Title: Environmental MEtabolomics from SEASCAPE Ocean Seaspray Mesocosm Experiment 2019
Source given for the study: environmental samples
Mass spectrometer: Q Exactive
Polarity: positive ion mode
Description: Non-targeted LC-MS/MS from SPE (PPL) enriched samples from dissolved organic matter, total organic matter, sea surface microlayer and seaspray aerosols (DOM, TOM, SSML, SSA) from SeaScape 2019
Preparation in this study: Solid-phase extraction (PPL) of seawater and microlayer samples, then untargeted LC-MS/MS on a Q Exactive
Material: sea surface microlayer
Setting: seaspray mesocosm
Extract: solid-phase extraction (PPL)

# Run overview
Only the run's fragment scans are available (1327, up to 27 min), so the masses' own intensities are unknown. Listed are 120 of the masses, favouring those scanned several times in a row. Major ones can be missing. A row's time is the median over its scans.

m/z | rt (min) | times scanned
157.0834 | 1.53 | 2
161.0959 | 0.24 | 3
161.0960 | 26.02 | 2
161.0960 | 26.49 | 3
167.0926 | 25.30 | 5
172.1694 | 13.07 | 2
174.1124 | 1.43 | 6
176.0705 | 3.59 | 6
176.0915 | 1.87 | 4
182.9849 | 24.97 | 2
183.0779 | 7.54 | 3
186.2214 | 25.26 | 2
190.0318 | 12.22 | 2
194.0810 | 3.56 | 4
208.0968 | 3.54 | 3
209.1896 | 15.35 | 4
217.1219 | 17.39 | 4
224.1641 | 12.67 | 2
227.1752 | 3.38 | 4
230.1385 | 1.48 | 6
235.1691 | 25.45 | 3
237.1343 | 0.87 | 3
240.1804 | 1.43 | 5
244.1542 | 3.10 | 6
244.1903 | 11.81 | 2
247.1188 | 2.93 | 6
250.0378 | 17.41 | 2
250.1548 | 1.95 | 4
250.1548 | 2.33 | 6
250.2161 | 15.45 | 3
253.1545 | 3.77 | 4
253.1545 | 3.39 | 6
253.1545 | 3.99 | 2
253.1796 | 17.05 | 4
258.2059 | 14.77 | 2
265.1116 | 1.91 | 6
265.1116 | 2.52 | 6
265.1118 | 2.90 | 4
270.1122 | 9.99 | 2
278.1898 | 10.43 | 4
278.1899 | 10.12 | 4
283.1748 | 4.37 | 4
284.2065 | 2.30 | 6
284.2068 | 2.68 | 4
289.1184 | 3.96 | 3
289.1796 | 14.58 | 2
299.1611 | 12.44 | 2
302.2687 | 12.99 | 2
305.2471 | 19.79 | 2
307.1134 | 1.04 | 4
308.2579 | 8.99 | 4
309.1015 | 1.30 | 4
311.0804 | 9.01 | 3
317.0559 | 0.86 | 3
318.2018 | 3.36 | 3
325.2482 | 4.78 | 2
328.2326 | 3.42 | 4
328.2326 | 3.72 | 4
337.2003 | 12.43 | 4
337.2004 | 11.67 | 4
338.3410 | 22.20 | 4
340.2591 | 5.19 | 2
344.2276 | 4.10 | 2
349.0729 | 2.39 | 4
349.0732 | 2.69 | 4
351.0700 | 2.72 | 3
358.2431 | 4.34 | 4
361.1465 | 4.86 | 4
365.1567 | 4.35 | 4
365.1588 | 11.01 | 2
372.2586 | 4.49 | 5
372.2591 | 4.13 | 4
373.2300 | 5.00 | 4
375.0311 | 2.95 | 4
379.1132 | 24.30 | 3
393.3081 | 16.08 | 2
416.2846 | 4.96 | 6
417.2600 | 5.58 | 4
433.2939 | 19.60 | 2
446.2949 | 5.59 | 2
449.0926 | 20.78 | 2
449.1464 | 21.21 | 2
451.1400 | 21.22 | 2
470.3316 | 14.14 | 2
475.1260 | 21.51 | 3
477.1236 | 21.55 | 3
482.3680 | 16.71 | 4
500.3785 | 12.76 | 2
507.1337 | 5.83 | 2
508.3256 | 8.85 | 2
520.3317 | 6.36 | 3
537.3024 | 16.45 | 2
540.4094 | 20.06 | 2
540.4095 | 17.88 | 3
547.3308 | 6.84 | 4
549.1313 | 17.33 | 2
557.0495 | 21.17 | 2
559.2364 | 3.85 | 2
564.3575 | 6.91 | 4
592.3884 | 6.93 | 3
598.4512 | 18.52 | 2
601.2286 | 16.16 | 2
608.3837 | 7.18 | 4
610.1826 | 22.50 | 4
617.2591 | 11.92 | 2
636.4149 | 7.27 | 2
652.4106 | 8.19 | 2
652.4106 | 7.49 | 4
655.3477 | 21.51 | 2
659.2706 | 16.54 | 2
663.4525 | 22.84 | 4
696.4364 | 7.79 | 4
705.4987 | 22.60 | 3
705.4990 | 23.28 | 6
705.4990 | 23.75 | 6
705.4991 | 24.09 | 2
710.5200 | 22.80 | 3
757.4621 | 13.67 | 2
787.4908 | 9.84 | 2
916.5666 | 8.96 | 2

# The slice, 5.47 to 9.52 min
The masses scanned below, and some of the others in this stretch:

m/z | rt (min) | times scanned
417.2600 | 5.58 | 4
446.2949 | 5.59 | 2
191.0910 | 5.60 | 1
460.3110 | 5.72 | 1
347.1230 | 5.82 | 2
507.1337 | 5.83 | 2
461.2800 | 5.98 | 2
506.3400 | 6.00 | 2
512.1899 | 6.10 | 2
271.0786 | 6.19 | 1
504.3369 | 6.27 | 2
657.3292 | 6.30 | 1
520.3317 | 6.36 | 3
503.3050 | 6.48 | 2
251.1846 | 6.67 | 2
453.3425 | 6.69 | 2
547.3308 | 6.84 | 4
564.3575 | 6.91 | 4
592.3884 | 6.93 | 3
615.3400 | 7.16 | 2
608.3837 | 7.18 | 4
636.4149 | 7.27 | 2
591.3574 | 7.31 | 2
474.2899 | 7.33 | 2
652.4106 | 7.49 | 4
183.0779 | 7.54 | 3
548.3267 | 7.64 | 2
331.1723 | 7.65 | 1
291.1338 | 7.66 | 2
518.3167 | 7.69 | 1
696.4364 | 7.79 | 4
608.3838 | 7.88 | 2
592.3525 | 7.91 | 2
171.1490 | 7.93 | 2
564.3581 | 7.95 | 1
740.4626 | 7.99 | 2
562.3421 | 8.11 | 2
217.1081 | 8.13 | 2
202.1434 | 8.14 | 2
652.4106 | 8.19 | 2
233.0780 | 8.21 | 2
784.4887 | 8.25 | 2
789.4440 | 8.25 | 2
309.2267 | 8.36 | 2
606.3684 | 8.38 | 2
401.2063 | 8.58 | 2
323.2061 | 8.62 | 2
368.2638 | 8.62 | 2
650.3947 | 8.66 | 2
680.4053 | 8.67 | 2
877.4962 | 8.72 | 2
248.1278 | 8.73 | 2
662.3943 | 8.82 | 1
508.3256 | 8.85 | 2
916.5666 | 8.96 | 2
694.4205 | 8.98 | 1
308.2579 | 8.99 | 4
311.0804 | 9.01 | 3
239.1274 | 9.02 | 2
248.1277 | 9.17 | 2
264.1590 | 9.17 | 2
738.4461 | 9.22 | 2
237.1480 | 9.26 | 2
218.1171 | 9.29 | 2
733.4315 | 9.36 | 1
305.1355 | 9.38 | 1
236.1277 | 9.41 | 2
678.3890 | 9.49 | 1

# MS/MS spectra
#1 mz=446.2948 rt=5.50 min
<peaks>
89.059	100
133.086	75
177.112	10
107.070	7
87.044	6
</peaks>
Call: Ion C19H44NO10+, likely [M+NH4]+ of C19H40O10; structure open. Class: Organooxygen compounds.
Peaks: m/z 87.044 C4H7O2+ | m/z 89.059 C4H9O2+ | m/z 107.070 C4H11O3+ | m/z 133.086 C6H13O3+ | m/z 177.112 C8H17O4+

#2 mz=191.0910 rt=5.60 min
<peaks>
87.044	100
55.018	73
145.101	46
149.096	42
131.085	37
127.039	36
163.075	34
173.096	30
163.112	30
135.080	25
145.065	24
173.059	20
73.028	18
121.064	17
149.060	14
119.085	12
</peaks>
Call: Low-mass fragments fit 87.044 C4H7O2+, 73.028 C3H5O2+, 55.018 C3H3O+.

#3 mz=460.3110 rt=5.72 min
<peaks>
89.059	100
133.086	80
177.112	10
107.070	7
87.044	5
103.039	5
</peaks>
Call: Ion C20H46NO10+, likely [M+NH4]+ of C20H42O10; structure open. Class: Organooxygen compounds.
Peaks: m/z 87.044 C4H7O2+ | m/z 89.059 C4H9O2+ | m/z 103.039 C4H7O3+ | m/z 107.070 C4H11O3+ | m/z 133.086 C6H13O3+ | m/z 177.112 C8H17O4+
Chance of each structure for C20H42O10 [M+NH4]+: OCCOCCOCCOCCOCCCCOCCOCCOCCOCCO, p=0.48 | PEG-10EO, CCOCCOCCOCCOCCOCCOCCOCCOCCOCCO, p=0.08 | none of these, p=0.44

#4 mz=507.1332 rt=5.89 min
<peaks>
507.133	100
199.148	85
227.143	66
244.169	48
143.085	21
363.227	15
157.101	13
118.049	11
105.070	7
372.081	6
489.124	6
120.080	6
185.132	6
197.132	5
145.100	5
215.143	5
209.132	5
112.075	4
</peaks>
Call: Low-mass fragments fit 157.101 C12H13+, 145.100 C11H13+, 143.085 C11H11+, 120.080 C8H10N+, 118.049 C4H8NO3+, 105.070 C8H9+.

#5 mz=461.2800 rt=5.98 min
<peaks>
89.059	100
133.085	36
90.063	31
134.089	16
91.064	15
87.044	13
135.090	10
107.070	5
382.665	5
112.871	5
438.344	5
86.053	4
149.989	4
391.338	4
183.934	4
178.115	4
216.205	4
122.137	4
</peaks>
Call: Low-mass fragments fit 133.085 C6H13O3+, 107.070 C4H11O3+, 89.059 C4H9O2+, 87.044 C4H7O2+.

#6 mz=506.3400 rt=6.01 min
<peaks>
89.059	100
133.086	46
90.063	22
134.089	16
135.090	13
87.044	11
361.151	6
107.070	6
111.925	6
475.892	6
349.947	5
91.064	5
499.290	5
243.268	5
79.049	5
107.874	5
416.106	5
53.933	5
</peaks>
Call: Low-mass fragments fit 133.086 C6H13O3+, 107.070 C4H11O3+, 89.059 C4H9O2+, 87.044 C4H7O2+.

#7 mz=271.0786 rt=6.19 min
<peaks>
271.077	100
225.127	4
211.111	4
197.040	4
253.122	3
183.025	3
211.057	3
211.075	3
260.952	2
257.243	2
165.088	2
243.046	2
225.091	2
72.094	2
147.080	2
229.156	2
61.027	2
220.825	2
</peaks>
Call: The ion is C10H16NaO7+. A better scan would help confirm this.

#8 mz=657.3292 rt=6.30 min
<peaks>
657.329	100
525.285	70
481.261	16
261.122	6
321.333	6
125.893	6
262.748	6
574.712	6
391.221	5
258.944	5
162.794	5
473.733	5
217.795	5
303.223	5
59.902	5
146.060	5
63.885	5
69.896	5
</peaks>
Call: Ion C27H54NaO16+, likely [M+Na]+ of C27H54O16; structure open. Class: Organooxygen compounds. This ion alone may not settle the call.
Peaks: m/z 481.261 C20H42NaO11+ | m/z 525.285 C22H46NaO12+ | m/z 657.329 C27H54NaO16+ precursor

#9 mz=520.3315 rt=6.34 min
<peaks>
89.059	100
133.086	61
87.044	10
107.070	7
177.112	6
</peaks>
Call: undecaethylene glycol, C22H46O12, [M+NH4]+, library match (level 2). SMILES OCCOCCOCCOCCOCCOCCOCCOCCOCCOCCOCCO. Compound class: Organooxygen compounds.
Peaks: m/z 87.044 C4H7O2+ | m/z 89.059 C4H9O2+ (piece *CCOCCO) | m/z 133.086 C6H13O3+ (piece *CCOCCOCCO) | m/z 177.112 C8H17O4+ (piece *CCOCCOCCOCCO)

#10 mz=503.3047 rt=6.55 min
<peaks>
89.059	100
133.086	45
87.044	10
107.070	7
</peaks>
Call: [M+H]+, C22H46O12, O(CCOCCOCCO)CCOCCOCCOCCOCCOCCOCCOCCO, undecaethylene glycol [level 2] A positional isomer or stereoisomer could give the same spectrum. Compound class: Organic oxygen compounds / Organooxygen compounds.
Peaks: m/z 87.044 C4H7O2+ | m/z 89.059 C4H9O2+ (piece *CCOCCO) | m/z 107.070 C4H11O3+ (piece *OCCOCCO) | m/z 133.086 C6H13O3+ (piece *CCOCCOCCO)

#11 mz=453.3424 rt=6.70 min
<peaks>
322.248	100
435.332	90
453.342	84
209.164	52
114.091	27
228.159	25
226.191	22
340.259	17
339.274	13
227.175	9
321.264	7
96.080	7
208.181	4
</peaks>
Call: The ion is C24H45N4O4+.
Peaks: m/z 96.080 C6H10N+ | m/z 114.091 C6H12NO+ | m/z 208.181 C12H22N3+ | m/z 209.164 C12H21N2O+ | m/z 226.191 C12H24N3O+ | m/z 227.175 C12H23N2O2+ | m/z 228.159 C12H22NO3+ | m/z 321.264 C18H33N4O+ | m/z 322.248 C18H32N3O2+ | m/z 339.274 C18H35N4O2+ | m/z 340.259 C18H34N3O3+ | m/z 435.332 C24H43N4O3+ loss of H2O | m/z 453.342 C24H45N4O4+ precursor

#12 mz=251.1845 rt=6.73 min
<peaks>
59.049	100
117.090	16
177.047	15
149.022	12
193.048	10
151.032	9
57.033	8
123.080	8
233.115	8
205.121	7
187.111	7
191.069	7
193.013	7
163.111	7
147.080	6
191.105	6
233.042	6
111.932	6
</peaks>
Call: Tentatively Tetrapropylene glycol, CC(O)COC(C)COC(C)COC(C)CO (C12H26O5, [M+H]+). Class: Organooxygen compounds.
Peaks: m/z 57.033 C3H5O+ | m/z 59.049 C3H7O+ | m/z 117.090 C6H13O2+ | m/z 123.080 C8H11O+ | m/z 163.111 C11H15O+
Chance of each structure for C12H26O5 [M+H]+: Tetrapropylene glycol, CC(O)COC(C)COC(C)COC(C)CO, p=0.68 | CC(O)COC(C)COCC(C)OCC(C)O, p=0.05 | none of these, p=0.27

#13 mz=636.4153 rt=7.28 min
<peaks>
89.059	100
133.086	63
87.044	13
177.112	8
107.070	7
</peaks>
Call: Ion C28H62NO14+, likely [M+NH4]+ of C28H58O14; structure open. Class: Organooxygen compounds.
Peaks: m/z 87.044 C4H7O2+ | m/z 89.059 C4H9O2+ | m/z 107.070 C4H11O3+ | m/z 133.086 C6H13O3+ | m/z 177.112 C8H17O4+
Chance of each structure for C28H58O14 [M+NH4]+: CCOCCOCCOCCOCCOCCOCCOCCOCCOCCOCCOCCOCCOCCO, p=0.19 | OCCOCCOCCOCCOCCOCCOCCCCOCCOCCOCCOCCOCCOCCO (in silico), p=0.13 | none of these, p=0.68

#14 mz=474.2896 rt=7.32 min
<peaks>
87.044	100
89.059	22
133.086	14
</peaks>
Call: Ion C20H44NO11+, likely [M+NH4]+ of C20H40O11; structure open. Class: Organooxygen compounds.
Peaks: m/z 87.044 C4H7O2+ | m/z 89.059 C4H9O2+ | m/z 133.086 C6H13O3+
Chance of each structure for C20H40O11 [M+NH4]+: CC(=O)OCCOCCOCCOCCOCCOCCOCCOCCOCCO (in silico), p=0.23 | none of these, p=0.77

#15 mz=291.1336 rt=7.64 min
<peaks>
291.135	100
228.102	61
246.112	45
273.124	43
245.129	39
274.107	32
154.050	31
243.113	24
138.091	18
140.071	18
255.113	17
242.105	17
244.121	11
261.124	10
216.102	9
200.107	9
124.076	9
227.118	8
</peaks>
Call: Ion C15H19N2O4+, likely [M+H]+ of C15H18N2O4; structure open.
Peaks: m/z 124.076 C7H10NO+ | m/z 138.091 C8H12NO+ | m/z 140.071 C7H10NO2+ | m/z 154.050 C7H8NO3+ | m/z 200.107 C13H14NO+ loss of C2H5NO3 | m/z 216.102 C13H14NO2+ loss of C2H5NO2 | m/z 227.118 C14H15N2O+ loss of CH2O2 + H2O | m/z 228.102 C14H14NO2+ loss of CH5NO2 | m/z 242.105 C14H14N2O2+• | m/z 243.113 C14H15N2O2+ loss of CH4O2 | m/z 244.121 C14H16N2O2+• | m/z 245.129 C14H17N2O2+ loss of CH2O2 | m/z 246.112 C14H16NO3+ loss of CH3NO | m/z 255.113 C15H15N2O2+ loss of 2 H2O | m/z 261.124 C14H17N2O3+ loss of CH2O | m/z 273.124 C15H17N2O3+ loss of H2O | m/z 274.107 C15H16NO4+ loss of NH3 | m/z 291.135 C15H19N2O4+ precursor

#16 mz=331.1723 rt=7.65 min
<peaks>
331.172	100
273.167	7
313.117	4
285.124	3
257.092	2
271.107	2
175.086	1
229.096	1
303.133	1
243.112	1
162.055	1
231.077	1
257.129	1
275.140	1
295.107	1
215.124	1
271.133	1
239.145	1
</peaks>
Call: Best ion formula, uncertain: C14H28NaO7+. This ion alone may not settle the call.

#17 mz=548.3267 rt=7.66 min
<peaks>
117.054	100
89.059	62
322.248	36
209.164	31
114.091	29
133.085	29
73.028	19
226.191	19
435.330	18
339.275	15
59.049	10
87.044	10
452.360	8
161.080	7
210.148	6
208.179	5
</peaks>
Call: The ion is C23H50NO13+.
Peaks: m/z 59.049 C3H7O+ | m/z 73.028 C3H5O2+ | m/z 87.044 C4H7O2+ | m/z 89.059 C4H9O2+ | m/z 117.054 C5H9O3+ | m/z 133.085 C6H13O3+ | m/z 161.080 C7H13O4+ | m/z 210.148 C12H20NO2+

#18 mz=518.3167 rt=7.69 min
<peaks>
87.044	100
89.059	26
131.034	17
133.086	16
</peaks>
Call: Ion C22H48NO12+, likely [M+NH4]+ of C22H44O12; structure open. Class: Carboxylic acids and derivatives.
Peaks: m/z 87.044 C4H7O2+ | m/z 89.059 C4H9O2+ | m/z 131.034 C5H7O4+ | m/z 133.086 C6H13O3+
Chance of each structure for C22H44O12 [M+NH4]+: CC(=O)OCCOCCOCCOCCOCCOCCOCCOCCOCCOCCO (in silico), p=0.21 | COC(=O)CCOCCOCCOCCOCCOCCOCCOCCOCCOCCO, p=0.03 | none of these, p=0.76

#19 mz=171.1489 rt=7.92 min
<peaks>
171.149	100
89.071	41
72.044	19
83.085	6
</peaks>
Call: Ion C9H19N2O+, likely [M+H]+ of C9H18N2O; structure open.
Peaks: m/z 72.044 C3H6NO+ loss of C6H13N | m/z 83.085 C6H11+ loss of C3H8N2O | m/z 89.071 C3H9N2O+ loss of C6H10 | m/z 171.149 C9H19N2O+ precursor
Chance of each structure for C9H18N2O [M+H]+: 3-Cyclohexyl-1,1-dimethylurea, CN(C)C(=O)NC1CCCCC1, p=0.28 | none of these, p=0.72

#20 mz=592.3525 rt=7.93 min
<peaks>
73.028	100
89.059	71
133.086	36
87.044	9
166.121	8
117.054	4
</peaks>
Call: Ion C25H54NO14+, likely [M+NH4]+ of C25H50O14; structure open. Class: Carboxylic acids and derivatives.
Peaks: m/z 73.028 C3H5O2+ | m/z 87.044 C4H7O2+ | m/z 89.059 C4H9O2+ | m/z 117.054 C5H9O3+ | m/z 133.086 C6H13O3+ | m/z 166.121 C10H16NO+
Chance of each structure for C25H50O14 [M+NH4]+: O=COCCOCCOCCOCCOCCOCCOCCOCCOCCOCCOCCOCCO (in silico), p=0.19 | COC(=O)COCCOCCOCCOCCOCCOCCOCCOCCOCCOCCOCCO, p=0.05 | O=C(O)CCOCCOCCOCCOCCOCCOCCOCCOCCOCCOCCOCCO, p=0.04 | none of these, p=0.72

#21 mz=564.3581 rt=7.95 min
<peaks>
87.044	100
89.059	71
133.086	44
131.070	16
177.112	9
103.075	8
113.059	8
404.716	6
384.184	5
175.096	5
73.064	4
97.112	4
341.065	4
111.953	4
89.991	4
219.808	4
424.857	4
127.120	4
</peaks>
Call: [M+NH4]+ of C24H50O13, probably dodecaethylene glycol, OCCOCCOCCOCCOCCOCCOCCOCCOCCOCCOCCOCCO. Class: Organooxygen compounds.
Peaks: m/z 73.064 C4H9O+ | m/z 87.044 C4H7O2+ | m/z 89.059 C4H9O2+ (piece *CCOCCO) | m/z 103.075 C5H11O2+ | m/z 113.059 C6H9O2+ | m/z 131.070 C6H11O3+ | m/z 133.086 C6H13O3+ (piece *CCOCCOCCO) | m/z 175.096 C8H15O4+ | m/z 177.112 C8H17O4+ (piece *CCOCCOCCOCCO)
Chance of each structure for C24H50O13 [M+NH4]+: dodecaethylene glycol, OCCOCCOCCOCCOCCOCCOCCOCCOCCOCCOCCOCCO, p=0.83 | none of these, p=0.17

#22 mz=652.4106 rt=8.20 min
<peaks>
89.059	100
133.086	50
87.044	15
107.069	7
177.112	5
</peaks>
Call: [M+NH4]+ of C28H58O15, probably HO-PEG14-OH, OCCOCCOCCOCCOCCOCCOCCOCCOCCOCCOCCOCCOCCOCCO. Class: Organooxygen compounds.
Peaks: m/z 87.044 C4H7O2+ | m/z 89.059 C4H9O2+ (piece *CCOCCO) | m/z 107.069 C4H11O3+ (piece *OCCOCCO) | m/z 133.086 C6H13O3+ (piece *CCOCCOCCO) | m/z 177.112 C8H17O4+ (piece *CCOCCOCCOCCO)
Chance of each structure for C28H58O15 [M+NH4]+: HO-PEG14-OH, OCCOCCOCCOCCOCCOCCOCCOCCOCCOCCOCCOCCOCCOCCO, p=0.84 | none of these, p=0.16

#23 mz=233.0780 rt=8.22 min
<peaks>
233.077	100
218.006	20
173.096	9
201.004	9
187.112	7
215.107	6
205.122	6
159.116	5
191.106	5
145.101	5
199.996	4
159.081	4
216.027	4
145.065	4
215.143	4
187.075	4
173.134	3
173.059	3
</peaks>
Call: Best ion formula, uncertain: C11H14NaO4+.

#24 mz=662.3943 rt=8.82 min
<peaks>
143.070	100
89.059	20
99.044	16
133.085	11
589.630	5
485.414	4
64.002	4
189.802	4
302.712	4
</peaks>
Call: Low-mass fragments fit 143.070 C7H11O3+, 99.044 C5H7O2+, 89.059 C4H9O2+.

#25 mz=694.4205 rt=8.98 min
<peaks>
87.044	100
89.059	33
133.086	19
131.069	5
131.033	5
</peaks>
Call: Best ion formula, uncertain: C30H64NO16+. This ion alone may not settle the call.
Peaks: m/z 87.044 C4H7O2+ | m/z 89.059 C4H9O2+ | m/z 131.069 C6H11O3+ | m/z 133.086 C6H13O3+

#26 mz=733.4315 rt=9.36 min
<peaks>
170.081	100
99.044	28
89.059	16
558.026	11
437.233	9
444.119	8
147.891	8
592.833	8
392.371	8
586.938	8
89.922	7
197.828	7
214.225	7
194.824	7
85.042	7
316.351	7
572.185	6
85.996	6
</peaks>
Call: Low-mass fragments fit 170.081 C8H12NO3+, 99.044 C5H7O2+, 89.059 C4H9O2+.

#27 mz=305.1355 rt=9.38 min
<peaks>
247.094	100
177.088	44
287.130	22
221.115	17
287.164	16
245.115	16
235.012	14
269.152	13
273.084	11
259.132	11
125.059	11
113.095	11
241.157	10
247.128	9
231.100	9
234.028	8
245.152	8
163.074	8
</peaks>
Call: Neutral losses: C2H4O2 to 245.115. Low-mass fragments fit 125.059 C7H9O2+.

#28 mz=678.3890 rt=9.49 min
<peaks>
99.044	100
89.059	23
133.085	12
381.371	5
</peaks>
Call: Low-mass fragments fit 133.085 C6H13O3+, 99.044 C5H7O2+, 89.059 C4H9O2+. Formula candidates: C29H60NO16+, score 0.30.

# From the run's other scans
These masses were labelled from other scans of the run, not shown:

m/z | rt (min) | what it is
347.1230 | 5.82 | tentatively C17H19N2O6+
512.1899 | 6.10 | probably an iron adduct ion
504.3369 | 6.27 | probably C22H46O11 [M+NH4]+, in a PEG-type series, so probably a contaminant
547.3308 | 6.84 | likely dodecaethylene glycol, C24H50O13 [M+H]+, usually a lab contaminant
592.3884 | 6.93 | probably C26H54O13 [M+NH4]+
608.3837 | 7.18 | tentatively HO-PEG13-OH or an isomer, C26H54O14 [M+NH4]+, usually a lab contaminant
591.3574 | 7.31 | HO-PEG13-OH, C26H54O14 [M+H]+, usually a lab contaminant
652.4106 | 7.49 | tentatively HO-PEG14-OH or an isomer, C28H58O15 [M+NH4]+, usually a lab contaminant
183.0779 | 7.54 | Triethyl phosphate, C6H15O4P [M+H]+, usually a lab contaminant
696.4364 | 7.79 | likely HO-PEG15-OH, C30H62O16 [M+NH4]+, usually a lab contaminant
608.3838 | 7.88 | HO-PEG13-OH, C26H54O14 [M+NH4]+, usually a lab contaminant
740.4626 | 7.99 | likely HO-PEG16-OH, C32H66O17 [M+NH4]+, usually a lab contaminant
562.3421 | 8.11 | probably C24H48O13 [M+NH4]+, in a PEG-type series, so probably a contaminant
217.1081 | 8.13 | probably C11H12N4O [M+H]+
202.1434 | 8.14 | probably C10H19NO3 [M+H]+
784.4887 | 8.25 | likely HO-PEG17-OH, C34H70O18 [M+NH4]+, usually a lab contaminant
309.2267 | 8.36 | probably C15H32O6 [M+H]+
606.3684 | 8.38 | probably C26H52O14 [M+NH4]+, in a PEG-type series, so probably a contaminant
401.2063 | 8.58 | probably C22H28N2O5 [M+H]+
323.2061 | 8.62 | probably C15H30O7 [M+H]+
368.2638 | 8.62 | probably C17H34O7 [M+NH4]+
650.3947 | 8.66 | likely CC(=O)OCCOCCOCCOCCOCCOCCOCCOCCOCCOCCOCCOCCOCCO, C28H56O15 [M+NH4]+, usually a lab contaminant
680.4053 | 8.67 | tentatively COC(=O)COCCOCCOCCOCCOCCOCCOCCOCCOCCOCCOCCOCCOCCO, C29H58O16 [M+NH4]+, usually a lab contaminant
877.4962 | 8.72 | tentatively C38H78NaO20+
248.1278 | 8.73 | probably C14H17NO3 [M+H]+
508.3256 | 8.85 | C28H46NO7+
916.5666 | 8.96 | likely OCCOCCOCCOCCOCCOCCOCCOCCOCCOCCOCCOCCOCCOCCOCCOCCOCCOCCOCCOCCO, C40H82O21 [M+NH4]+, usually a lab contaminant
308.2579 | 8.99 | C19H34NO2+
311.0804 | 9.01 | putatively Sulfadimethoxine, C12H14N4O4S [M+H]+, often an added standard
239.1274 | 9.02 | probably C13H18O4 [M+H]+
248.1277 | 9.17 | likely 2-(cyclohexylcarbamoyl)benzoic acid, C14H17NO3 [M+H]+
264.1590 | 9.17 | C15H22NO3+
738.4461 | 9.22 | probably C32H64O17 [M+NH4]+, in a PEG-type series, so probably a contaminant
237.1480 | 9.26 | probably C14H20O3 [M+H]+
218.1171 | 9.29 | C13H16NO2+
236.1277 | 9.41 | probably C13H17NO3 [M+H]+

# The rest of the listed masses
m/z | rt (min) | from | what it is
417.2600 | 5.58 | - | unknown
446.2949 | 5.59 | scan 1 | probably C19H40O10 [M+NH4]+
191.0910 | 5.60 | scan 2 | unknown
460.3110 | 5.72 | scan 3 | probably C20H42O10 [M+NH4]+, in a PEG-type series, so probably a contaminant
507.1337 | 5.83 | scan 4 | unknown
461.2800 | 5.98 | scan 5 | unknown
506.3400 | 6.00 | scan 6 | unknown
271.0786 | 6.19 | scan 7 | probably C10H16NaO7+
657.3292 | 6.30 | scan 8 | probably C27H54O16 [M+Na]+
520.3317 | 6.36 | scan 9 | putatively undecaethylene glycol, C22H46O12 [M+NH4]+, usually a lab contaminant
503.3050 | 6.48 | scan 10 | putatively undecaethylene glycol, C22H46O12 [M+H]+, usually a lab contaminant
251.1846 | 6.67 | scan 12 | tentatively Tetrapropylene glycol, C12H26O5 [M+H]+, usually a lab contaminant
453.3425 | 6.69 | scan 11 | C24H45N4O4+
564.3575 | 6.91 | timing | probably [M+NH4]+ of the molecule that gives 547.3308 (likely dodecaethylene glycol), usually a lab contaminant
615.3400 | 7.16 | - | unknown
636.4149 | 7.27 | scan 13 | probably C28H58O14 [M+NH4]+
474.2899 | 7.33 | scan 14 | probably C20H40O11 [M+NH4]+, in a PEG-type series, so probably a contaminant
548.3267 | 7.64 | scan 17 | C23H50NO13+
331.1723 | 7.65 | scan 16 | tentatively C14H28NaO7+
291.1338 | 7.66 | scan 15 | probably C15H18N2O4 [M+H]+
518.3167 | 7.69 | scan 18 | probably C22H44O12 [M+NH4]+, in a PEG-type series, so probably a contaminant
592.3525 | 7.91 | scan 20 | probably C25H50O14 [M+NH4]+
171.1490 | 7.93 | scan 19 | probably C9H18N2O [M+H]+
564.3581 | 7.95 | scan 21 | likely dodecaethylene glycol, C24H50O13 [M+NH4]+, usually a lab contaminant
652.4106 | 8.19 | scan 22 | likely HO-PEG14-OH, C28H58O15 [M+NH4]+, usually a lab contaminant
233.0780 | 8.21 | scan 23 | tentatively C11H14NaO4+
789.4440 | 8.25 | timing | probably [M+Na]+ of the molecule that gives 784.4887 (likely HO-PEG17-OH), usually a lab contaminant
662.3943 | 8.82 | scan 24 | unknown
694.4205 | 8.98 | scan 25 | tentatively C30H64NO16+, in a PEG-type series, so probably a contaminant
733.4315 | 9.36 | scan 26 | unknown
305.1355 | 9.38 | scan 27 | unknown
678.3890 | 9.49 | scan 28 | unknown

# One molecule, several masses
- At 6.84 min, 2 masses probably come from one molecule, likely dodecaethylene glycol (C24H50O13), usually a lab contaminant: 547.3308 [M+H]+ and 564.3575 [M+NH4]+.
- At 8.25 min, 2 masses probably come from one molecule, likely HO-PEG17-OH (C34H70O18), usually a lab contaminant: 784.4887 [M+NH4]+ and 789.4440 [M+Na]+.